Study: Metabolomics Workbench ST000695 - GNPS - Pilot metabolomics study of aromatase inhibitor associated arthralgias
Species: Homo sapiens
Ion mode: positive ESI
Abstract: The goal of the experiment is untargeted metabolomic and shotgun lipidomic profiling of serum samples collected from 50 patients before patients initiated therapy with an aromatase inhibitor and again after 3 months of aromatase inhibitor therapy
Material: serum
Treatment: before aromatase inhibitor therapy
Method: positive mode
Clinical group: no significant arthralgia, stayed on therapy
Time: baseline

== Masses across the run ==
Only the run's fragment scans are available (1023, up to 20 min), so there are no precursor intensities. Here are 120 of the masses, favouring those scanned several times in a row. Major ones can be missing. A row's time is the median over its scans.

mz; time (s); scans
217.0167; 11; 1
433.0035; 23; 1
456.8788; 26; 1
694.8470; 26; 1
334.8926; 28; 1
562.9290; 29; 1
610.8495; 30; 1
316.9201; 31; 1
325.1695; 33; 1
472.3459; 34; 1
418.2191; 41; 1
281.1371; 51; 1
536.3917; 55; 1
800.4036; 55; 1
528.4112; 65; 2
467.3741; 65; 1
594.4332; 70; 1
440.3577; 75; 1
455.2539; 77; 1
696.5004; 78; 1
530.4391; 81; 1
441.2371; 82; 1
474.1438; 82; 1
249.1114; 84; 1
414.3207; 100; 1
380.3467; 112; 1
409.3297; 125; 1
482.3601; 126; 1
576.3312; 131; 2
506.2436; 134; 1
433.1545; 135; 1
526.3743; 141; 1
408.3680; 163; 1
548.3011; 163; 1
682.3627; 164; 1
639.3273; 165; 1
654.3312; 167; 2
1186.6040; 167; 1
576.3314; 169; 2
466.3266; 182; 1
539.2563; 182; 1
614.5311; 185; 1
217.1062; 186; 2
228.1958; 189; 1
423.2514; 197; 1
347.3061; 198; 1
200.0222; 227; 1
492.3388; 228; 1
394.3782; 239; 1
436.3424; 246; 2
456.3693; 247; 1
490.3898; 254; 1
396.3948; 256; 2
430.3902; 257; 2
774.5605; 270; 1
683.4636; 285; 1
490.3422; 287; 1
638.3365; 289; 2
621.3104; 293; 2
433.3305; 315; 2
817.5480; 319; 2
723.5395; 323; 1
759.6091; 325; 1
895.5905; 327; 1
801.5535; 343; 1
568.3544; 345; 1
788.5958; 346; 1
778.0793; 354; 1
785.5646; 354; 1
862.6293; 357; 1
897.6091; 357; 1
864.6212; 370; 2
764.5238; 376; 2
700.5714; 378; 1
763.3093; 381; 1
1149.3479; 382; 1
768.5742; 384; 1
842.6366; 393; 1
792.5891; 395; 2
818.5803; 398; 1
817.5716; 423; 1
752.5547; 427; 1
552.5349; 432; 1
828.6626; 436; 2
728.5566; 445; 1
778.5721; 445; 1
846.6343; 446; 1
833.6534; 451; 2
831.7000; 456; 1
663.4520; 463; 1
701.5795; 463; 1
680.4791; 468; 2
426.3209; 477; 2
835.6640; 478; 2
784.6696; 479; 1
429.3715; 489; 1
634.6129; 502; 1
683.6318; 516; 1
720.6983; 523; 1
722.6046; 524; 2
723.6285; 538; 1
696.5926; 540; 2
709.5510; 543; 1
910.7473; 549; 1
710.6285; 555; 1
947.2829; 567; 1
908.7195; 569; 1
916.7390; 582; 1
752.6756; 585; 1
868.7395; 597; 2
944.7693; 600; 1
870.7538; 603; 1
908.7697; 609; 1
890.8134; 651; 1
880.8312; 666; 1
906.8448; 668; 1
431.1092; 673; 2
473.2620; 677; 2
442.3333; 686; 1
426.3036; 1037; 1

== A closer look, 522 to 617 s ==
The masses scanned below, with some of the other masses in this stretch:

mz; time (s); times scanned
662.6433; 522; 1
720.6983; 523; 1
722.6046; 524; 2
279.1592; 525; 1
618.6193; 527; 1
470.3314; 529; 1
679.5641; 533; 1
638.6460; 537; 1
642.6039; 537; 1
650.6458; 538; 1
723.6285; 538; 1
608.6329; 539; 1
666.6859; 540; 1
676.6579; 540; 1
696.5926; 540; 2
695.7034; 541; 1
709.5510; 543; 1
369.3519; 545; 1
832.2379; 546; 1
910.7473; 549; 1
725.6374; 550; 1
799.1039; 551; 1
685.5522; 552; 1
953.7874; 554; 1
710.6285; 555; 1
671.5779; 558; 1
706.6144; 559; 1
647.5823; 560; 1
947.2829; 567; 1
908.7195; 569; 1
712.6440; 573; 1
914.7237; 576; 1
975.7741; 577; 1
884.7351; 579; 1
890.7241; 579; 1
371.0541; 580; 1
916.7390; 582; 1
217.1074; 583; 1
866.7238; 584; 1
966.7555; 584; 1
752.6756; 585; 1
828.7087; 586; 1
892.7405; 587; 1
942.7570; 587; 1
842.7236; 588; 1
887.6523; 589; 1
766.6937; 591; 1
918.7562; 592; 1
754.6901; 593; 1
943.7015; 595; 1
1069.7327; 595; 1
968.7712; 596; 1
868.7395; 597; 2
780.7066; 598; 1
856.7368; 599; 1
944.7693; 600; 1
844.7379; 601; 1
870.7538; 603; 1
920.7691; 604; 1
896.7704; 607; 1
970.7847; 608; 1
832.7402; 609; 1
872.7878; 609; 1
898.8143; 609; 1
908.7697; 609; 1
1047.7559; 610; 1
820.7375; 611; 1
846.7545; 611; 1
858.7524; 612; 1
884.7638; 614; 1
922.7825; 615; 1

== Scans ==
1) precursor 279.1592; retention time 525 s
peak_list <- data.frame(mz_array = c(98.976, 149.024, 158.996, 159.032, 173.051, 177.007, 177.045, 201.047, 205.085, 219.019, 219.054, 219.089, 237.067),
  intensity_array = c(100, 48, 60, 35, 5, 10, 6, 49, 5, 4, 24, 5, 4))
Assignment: Probably not a sample metabolite as such: calcium adduct ion, CaC10H27N2O4+. (p = 0.73)

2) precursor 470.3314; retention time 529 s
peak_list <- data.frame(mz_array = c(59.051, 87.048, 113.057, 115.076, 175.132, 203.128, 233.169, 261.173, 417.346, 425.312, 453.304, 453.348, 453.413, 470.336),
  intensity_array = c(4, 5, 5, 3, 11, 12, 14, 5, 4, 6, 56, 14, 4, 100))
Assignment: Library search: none. No confident formula. Neutral losses: NH3 to 453.304, CH3NO to 425.312.

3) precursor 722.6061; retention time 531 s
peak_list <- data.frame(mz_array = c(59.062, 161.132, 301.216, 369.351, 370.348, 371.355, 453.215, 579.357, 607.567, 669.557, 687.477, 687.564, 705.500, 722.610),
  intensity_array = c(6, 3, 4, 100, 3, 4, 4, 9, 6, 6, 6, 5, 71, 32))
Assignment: Probably CE 20:4;O2, C47H76O4, as [M+NH4]+. (p = 0.85).
Peak formulas, by exact mass: m/z 722.610 C47H80NO4+ precursor; m/z 669.557 C47H73O2+; m/z 607.567 C39H75O4+; m/z 369.351 C27H45+; m/z 301.216 C20H29O2+

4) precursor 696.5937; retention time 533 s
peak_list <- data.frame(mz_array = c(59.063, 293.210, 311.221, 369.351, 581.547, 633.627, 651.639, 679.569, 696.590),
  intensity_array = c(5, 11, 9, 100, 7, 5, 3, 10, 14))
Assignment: Likely formula C45H74O4 ([M+NH4]+, ion C45H78NO4+). (p = 0.97). Likely class: Steroids and steroid derivatives.
Peak formulas, by exact mass: m/z 696.590 C45H78NO4+ precursor; m/z 679.569 C45H75O4+; m/z 369.351 C27H45+; m/z 311.221 C18H31O4+; m/z 293.210 C18H29O3+

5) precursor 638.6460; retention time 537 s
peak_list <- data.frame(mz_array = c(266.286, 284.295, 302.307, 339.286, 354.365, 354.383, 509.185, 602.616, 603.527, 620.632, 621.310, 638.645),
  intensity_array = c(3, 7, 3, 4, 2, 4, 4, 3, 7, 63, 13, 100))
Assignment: Likely formula C41H83NO3 ([M+H]+, ion C41H84NO3+). (p = 0.91). Likely class: Sphingolipids. A better scan would help confirm this.
Peak formulas, by exact mass: m/z 638.645 C41H84NO3+ precursor; m/z 620.632 C41H82NO2+; m/z 302.307 C18H40NO2+; m/z 284.295 C18H38NO+; m/z 266.286 C18H36N+

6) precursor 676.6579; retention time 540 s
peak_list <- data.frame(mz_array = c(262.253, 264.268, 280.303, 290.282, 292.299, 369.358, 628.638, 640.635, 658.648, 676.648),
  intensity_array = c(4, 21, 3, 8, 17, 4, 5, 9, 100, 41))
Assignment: A weak lead: Cer 44:2;O2, C44H85NO3, [M+H]+. (p = 0.98).
Peak formulas, by exact mass: m/z 658.648 C44H84NO2+; m/z 640.635 C44H82NO+; m/z 628.638 C43H82NO+; m/z 292.299 C20H38N+; m/z 264.268 C18H34N+

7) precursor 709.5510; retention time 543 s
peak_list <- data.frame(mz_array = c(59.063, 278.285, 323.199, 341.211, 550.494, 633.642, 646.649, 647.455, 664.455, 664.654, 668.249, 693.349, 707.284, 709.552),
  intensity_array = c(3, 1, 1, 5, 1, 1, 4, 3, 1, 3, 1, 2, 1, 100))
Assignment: Ion formula probably C47H74NaO3+. Another ion of the same compound would help confirm this.

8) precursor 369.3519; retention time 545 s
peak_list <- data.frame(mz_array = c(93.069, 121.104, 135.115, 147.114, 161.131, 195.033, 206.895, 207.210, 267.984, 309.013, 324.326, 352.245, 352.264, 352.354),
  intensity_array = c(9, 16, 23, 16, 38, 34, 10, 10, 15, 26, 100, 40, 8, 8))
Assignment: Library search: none. No confident formula.

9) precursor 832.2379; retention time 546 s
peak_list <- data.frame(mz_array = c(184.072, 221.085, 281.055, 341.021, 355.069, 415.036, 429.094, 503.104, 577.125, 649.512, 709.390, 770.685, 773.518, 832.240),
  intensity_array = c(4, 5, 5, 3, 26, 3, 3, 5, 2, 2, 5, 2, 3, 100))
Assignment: Reads as siloxane background ion. (p = 0.95)

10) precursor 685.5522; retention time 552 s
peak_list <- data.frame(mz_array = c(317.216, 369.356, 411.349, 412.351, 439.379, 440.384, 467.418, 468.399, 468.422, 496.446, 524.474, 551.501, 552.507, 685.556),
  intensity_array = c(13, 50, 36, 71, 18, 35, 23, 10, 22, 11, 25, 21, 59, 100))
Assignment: Ion formula probably C45H74NaO3+. Another ion of the same compound would help confirm this.

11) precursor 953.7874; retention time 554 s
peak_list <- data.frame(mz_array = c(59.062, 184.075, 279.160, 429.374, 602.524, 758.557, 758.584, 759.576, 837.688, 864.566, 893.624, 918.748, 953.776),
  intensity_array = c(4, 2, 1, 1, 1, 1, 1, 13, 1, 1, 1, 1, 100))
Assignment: Ion formula probably C59H105N2O7+. Another ion of the same compound would help confirm this.

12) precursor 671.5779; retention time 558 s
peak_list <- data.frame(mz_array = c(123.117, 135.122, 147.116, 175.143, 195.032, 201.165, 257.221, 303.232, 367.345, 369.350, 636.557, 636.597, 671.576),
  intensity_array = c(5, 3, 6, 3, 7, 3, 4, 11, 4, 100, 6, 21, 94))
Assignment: Probably CE 20:5, C47H74O2, as [M+H]+. A better scan would help confirm this. (p = 0.75).
Peak formulas, by exact mass: m/z 671.576 C47H75O2+ precursor; m/z 369.350 C27H45+; m/z 303.232 C20H31O2+; m/z 147.116 C11H15+; m/z 123.117 C9H15+

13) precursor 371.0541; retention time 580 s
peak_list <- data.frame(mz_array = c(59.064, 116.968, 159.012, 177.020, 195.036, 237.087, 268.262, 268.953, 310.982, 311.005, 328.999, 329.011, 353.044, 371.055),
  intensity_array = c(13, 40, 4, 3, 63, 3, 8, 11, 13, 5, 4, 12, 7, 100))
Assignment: Reads as metal adduct ion. A better scan would help confirm this. (p = 0.73)

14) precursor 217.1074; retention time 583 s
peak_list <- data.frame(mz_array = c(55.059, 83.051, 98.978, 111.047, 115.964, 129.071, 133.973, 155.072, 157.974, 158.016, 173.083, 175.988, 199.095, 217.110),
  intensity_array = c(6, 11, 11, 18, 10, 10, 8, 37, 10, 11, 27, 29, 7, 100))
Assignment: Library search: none. No confident formula.

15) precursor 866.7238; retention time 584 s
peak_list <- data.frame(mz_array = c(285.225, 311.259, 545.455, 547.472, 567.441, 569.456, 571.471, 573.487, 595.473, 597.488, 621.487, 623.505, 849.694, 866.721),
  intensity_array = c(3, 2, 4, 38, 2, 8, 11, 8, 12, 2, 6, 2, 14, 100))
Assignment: Lipid: TG 52:7 (C55H92O6, [M+NH4]+).
Peak formulas, by exact mass: m/z 866.721 C55H96NO6+ precursor; m/z 849.694 C55H93O6+; m/z 623.505 C41H67O4+; m/z 621.487 C41H65O4+; m/z 597.488 C39H65O4+; m/z 595.473 C39H63O4+; m/z 573.487 C37H65O4+; m/z 571.471 C37H63O4+; m/z 569.456 C37H61O4+; m/z 567.441 C37H59O4+; m/z 547.472 C35H63O4+; m/z 545.455 C35H61O4+; m/z 311.259 C19H35O3+

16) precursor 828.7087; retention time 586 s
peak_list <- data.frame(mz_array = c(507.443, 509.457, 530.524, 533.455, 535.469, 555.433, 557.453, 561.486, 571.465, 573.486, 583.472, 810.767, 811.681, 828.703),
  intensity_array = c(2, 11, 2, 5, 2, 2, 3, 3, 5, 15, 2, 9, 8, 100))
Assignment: Ion formula probably C52H94NO6+.
Peak formulas, by exact mass: m/z 828.703 C52H94NO6+ precursor; m/z 811.681 C52H91O6+; m/z 583.472 C38H63O4+; m/z 573.486 C37H65O4+; m/z 561.486 C36H65O4+; m/z 555.433 C35H57NO4+•; m/z 535.469 C34H63O4+; m/z 533.455 C34H61O4+; m/z 509.457 C32H61O4+; m/z 507.443 C32H59O4+

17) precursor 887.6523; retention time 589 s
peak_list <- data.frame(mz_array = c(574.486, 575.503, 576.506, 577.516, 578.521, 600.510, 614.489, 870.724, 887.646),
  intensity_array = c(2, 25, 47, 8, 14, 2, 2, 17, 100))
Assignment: Comes out with scan 15, and together they fit one molecule, C55H92O6, as [M+NH4]+ there and [M+K]+ here. The ion is then C55H92KO6+.
Peak formulas, by exact mass: m/z 887.646 C55H92KO6+ precursor; m/z 578.521 C39H71K+•; m/z 576.506 C39H69K+•; m/z 575.503 C37H67O4+

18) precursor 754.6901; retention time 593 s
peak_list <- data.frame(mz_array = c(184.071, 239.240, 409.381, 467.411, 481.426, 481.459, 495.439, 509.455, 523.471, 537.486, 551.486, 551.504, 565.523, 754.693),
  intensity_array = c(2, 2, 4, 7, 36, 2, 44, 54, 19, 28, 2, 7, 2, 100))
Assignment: Level 3: TG 43:0 | C46H88O6 | [M+NH4]+.
Peak formulas, by exact mass: m/z 754.693 C46H92NO6+ precursor; m/z 551.504 C35H67O4+; m/z 537.486 C34H65O4+; m/z 523.471 C33H63O4+; m/z 509.455 C32H61O4+; m/z 495.439 C31H59O4+; m/z 481.426 C30H57O4+; m/z 467.411 C29H55O4+; m/z 409.381 C30H49+

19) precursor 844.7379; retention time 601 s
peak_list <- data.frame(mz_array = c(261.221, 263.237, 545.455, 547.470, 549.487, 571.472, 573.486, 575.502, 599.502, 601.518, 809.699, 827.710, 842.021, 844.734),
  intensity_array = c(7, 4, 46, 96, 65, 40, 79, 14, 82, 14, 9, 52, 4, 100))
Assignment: Lipid: TG 50:4 (C53H94O6, [M+NH4]+).
Peak formulas, by exact mass: m/z 844.734 C53H98NO6+ precursor; m/z 827.710 C53H95O6+; m/z 809.699 C53H93O5+; m/z 601.518 C39H69O4+; m/z 599.502 C39H67O4+; m/z 575.502 C37H67O4+; m/z 573.486 C37H65O4+; m/z 571.472 C37H63O4+; m/z 549.487 C35H65O4+; m/z 547.470 C35H63O4+; m/z 545.455 C35H61O4+; m/z 263.237 C18H31O+; m/z 261.221 C18H29O+

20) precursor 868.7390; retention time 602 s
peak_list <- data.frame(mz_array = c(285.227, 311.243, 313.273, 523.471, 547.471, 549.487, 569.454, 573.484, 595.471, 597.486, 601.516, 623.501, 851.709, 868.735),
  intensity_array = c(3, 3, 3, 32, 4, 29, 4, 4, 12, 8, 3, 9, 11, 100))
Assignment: Lipid: TG 52:6 (C55H94O6, [M+NH4]+).
Peak formulas, by exact mass: m/z 868.735 C55H98NO6+ precursor; m/z 851.709 C55H95O6+; m/z 623.501 C41H67O4+; m/z 601.516 C39H69O4+; m/z 597.486 C39H65O4+; m/z 595.471 C39H63O4+; m/z 573.484 C37H65O4+; m/z 569.454 C37H61O4+; m/z 549.487 C35H65O4+; m/z 547.471 C35H63O4+; m/z 523.471 C33H63O4+; m/z 313.273 C19H37O3+

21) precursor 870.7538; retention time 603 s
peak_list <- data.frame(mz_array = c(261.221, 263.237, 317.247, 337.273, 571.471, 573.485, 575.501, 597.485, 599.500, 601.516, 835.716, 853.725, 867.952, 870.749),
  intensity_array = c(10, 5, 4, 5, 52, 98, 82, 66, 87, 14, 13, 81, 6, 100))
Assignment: triacylglycerol; TG 52:5; C55H96O6; [M+NH4]+. Sum composition; the individual chains are not resolved.
Peak formulas, by exact mass: m/z 870.749 C55H100NO6+ precursor; m/z 853.725 C55H97O6+; m/z 835.716 C55H95O5+; m/z 601.516 C39H69O4+; m/z 599.500 C39H67O4+; m/z 597.485 C39H65O4+; m/z 575.501 C37H67O4+; m/z 573.485 C37H65O4+; m/z 571.471 C37H63O4+; m/z 337.273 C21H37O3+; m/z 263.237 C18H31O+; m/z 261.221 C18H29O+

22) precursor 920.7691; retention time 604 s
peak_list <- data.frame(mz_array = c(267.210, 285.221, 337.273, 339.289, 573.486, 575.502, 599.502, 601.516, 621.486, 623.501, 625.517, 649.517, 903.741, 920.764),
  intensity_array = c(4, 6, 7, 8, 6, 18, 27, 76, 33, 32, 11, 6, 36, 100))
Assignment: Level 3: TG 56:8 | C59H98O6 | [M+NH4]+.
Peak formulas, by exact mass: m/z 920.764 C59H102NO6+ precursor; m/z 903.741 C59H99O6+; m/z 649.517 C43H69O4+; m/z 625.517 C41H69O4+; m/z 623.501 C41H67O4+; m/z 621.486 C41H65O4+; m/z 601.516 C39H69O4+; m/z 599.502 C39H67O4+; m/z 575.502 C37H67O4+; m/z 573.486 C37H65O4+; m/z 339.289 C21H39O3+; m/z 337.273 C21H37O3+; m/z 285.221 C20H29O+; m/z 267.210 C20H27+

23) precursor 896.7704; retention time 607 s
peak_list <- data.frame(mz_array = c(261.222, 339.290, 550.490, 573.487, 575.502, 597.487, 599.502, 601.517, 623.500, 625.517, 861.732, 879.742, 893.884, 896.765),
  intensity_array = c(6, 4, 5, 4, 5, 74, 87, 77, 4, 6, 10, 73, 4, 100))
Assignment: triacylglycerol; TG 54:6; C57H98O6; [M+NH4]+.
Peak formulas, by exact mass: m/z 896.765 C57H102NO6+ precursor; m/z 879.742 C57H99O6+; m/z 861.732 C57H97O5+; m/z 625.517 C41H69O4+; m/z 623.500 C41H67O4+; m/z 601.517 C39H69O4+; m/z 599.502 C39H67O4+; m/z 597.487 C39H65O4+; m/z 575.502 C37H67O4+; m/z 573.487 C37H65O4+; m/z 339.290 C21H39O3+; m/z 261.222 C18H29O+

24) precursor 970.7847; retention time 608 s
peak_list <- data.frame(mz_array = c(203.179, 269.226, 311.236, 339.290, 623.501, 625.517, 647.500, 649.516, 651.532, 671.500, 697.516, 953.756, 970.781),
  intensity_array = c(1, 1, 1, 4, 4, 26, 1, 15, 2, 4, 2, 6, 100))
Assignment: [M+NH4]+ of TG 60:11, C63H100O6 (rule-based lipid annotation). Sum composition; the individual chains are not resolved.
Peak formulas, by exact mass: m/z 970.781 C63H104NO6+ precursor; m/z 953.756 C63H101O6+; m/z 697.516 C47H69O4+; m/z 671.500 C45H67O4+; m/z 651.532 C43H71O4+; m/z 649.516 C43H69O4+; m/z 625.517 C41H69O4+; m/z 623.501 C41H67O4+; m/z 339.290 C21H39O3+

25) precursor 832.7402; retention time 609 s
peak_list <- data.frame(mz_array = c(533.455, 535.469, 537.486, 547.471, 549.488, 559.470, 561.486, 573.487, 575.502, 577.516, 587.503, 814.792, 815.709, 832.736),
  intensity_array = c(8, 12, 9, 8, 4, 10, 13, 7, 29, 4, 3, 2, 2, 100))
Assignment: triacylglycerol; TG 49:3; C52H94O6; [M+NH4]+.
Peak formulas, by exact mass: m/z 832.736 C52H98NO6+ precursor; m/z 815.709 C52H95O6+; m/z 587.503 C38H67O4+; m/z 577.516 C37H69O4+; m/z 575.502 C37H67O4+; m/z 573.487 C37H65O4+; m/z 561.486 C36H65O4+; m/z 559.470 C36H63O4+; m/z 549.488 C35H65O4+; m/z 547.471 C35H63O4+; m/z 537.486 C34H65O4+; m/z 535.469 C34H63O4+; m/z 533.455 C34H61O4+

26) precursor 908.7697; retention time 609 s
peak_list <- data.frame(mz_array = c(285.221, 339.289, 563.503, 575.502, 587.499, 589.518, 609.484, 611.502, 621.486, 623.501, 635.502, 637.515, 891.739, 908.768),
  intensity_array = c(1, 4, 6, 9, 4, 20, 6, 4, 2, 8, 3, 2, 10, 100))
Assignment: Level 3: TG 55:7 | C58H98O6 | [M+NH4]+.
Peak formulas, by exact mass: m/z 908.768 C58H102NO6+ precursor; m/z 891.739 C58H99O6+; m/z 635.502 C42H67O4+; m/z 623.501 C41H67O4+; m/z 621.486 C41H65O4+; m/z 611.502 C40H67O4+; m/z 609.484 C40H65O4+; m/z 589.518 C38H69O4+; m/z 575.502 C37H67O4+; m/z 563.503 C36H67O4+; m/z 339.289 C21H39O3+; m/z 285.221 C20H29O+

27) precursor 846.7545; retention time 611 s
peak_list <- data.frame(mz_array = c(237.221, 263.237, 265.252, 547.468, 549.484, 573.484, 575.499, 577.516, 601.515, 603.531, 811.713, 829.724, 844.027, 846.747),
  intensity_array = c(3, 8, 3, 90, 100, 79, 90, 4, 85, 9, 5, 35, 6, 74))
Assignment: triacylglycerol; TG 50:3; C53H96O6; [M+NH4]+. Sum composition; the individual chains are not resolved.
Peak formulas, by exact mass: m/z 846.747 C53H100NO6+ precursor; m/z 829.724 C53H97O6+; m/z 811.713 C53H95O5+; m/z 603.531 C39H71O4+; m/z 601.515 C39H69O4+; m/z 577.516 C37H69O4+; m/z 263.237 C18H31O+

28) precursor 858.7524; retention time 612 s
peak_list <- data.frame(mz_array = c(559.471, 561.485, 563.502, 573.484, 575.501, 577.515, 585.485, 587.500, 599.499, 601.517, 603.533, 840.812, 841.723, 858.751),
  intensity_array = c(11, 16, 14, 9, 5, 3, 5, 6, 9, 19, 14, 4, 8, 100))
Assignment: Ion formula C54H100NO6+; adduct and structure open. (p = 1.00). Likely class: Glycerolipids.
Peak formulas, by exact mass: m/z 858.751 C54H100NO6+ precursor; m/z 603.533 C39H71O4+; m/z 601.517 C39H69O4+; m/z 587.500 C38H67O4+; m/z 585.485 C38H65O4+; m/z 575.501 C37H67O4+; m/z 573.484 C37H65O4+; m/z 563.502 C36H67O4+; m/z 561.485 C36H65O4+; m/z 559.471 C36H63O4+

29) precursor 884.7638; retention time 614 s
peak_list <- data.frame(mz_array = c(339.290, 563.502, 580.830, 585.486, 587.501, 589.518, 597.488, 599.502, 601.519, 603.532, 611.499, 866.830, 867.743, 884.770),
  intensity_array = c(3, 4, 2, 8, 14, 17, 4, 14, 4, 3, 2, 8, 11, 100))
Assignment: Ion formula probably C56H102NO6+.
Peak formulas, by exact mass: m/z 884.770 C56H102NO6+ precursor; m/z 867.743 C56H99O6+; m/z 603.532 C39H71O4+; m/z 601.519 C39H69O4+; m/z 599.502 C39H67O4+; m/z 597.488 C39H65O4+; m/z 589.518 C38H69O4+; m/z 587.501 C38H67O4+; m/z 585.486 C38H65O4+; m/z 563.502 C36H67O4+; m/z 339.290 C21H39O3+

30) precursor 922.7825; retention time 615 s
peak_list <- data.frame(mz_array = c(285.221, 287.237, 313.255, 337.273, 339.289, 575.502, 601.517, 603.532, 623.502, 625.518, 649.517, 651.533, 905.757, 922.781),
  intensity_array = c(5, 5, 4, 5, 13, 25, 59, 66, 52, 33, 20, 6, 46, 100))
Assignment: triacylglycerol; TG 56:7; C59H100O6; [M+NH4]+.
Peak formulas, by exact mass: m/z 922.781 C59H104NO6+ precursor; m/z 905.757 C59H101O6+; m/z 651.533 C43H71O4+; m/z 649.517 C43H69O4+; m/z 625.518 C41H69O4+; m/z 623.502 C41H67O4+; m/z 603.532 C39H71O4+; m/z 601.517 C39H69O4+; m/z 575.502 C37H67O4+; m/z 339.289 C21H39O3+; m/z 337.273 C21H37O3+; m/z 313.255 C22H33O+; m/z 287.237 C20H31O+; m/z 285.221 C20H29O+

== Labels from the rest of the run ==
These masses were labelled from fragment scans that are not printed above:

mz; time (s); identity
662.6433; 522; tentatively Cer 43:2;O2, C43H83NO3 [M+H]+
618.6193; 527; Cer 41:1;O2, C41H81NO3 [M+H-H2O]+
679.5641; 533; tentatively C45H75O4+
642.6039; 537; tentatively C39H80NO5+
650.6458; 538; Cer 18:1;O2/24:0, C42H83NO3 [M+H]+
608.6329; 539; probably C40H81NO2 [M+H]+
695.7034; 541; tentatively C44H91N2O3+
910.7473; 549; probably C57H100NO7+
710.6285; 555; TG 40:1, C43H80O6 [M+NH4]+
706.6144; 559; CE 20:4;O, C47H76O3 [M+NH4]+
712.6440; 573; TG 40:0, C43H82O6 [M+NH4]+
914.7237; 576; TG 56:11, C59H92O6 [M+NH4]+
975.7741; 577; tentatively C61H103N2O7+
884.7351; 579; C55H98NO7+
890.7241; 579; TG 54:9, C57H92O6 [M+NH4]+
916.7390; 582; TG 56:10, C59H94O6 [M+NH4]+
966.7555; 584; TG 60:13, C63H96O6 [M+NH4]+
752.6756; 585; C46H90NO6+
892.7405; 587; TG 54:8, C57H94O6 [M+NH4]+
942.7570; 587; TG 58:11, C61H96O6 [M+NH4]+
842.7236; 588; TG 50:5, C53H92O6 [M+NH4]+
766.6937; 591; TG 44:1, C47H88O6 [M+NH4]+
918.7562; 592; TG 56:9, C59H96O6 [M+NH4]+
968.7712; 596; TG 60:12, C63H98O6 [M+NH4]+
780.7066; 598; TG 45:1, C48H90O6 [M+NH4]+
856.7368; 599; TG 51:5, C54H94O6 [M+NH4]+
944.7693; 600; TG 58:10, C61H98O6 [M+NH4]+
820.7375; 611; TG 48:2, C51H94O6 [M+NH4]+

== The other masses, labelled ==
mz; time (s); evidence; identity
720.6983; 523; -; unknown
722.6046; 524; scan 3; likely CE 20:4;O2, C47H76O4 [M+NH4]+
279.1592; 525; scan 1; probably a calcium adduct ion
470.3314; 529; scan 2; unknown
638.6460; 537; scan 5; probably C41H83NO3 [M+H]+
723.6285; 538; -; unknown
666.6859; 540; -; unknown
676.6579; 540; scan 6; tentatively Cer 44:2;O2, C44H85NO3 [M+H]+
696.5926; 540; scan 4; probably C45H74O4 [M+NH4]+
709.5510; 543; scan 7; tentatively C47H74NaO3+
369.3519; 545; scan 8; unknown
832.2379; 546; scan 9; probably a siloxane background ion
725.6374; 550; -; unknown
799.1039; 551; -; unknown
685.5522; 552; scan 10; tentatively C45H74NaO3+
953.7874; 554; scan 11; tentatively C59H105N2O7+
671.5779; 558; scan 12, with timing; likely CE 20:5, C47H74O2 [M+H]+, though it may just be [M+H-H2O]+ of the molecule that gives 706.6144 (CE 20:4;O)
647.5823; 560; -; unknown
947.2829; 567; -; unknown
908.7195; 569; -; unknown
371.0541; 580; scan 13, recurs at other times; probably a metal adduct ion (perhaps background, or a peak's tail)
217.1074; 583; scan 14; unknown
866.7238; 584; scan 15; TG 52:7, C55H92O6 [M+NH4]+
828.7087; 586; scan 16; tentatively C52H94NO6+
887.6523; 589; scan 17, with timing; probably [M+K]+ of the molecule that gives 866.7238 (TG 52:7)
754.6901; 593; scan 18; TG 43:0, C46H88O6 [M+NH4]+
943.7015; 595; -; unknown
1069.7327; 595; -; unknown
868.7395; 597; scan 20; TG 52:6, C55H94O6 [M+NH4]+
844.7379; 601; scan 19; TG 50:4, C53H94O6 [M+NH4]+
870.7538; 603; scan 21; TG 52:5, C55H96O6 [M+NH4]+
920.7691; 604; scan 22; TG 56:8, C59H98O6 [M+NH4]+
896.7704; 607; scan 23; TG 54:6, C57H98O6 [M+NH4]+
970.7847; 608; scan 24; TG 60:11, C63H100O6 [M+NH4]+
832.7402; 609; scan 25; TG 49:3, C52H94O6 [M+NH4]+
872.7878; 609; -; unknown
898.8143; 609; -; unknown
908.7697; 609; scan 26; TG 55:7, C58H98O6 [M+NH4]+
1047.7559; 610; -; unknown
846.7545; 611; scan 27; TG 50:3, C53H96O6 [M+NH4]+
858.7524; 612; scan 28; C54H100NO6+
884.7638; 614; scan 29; tentatively C56H102NO6+
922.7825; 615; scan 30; TG 56:7, C59H100O6 [M+NH4]+

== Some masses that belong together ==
- At 584 s, 2 masses probably come from one molecule, TG 52:7 (C55H92O6): 866.7238 [M+NH4]+ and 887.6523 [M+K]+.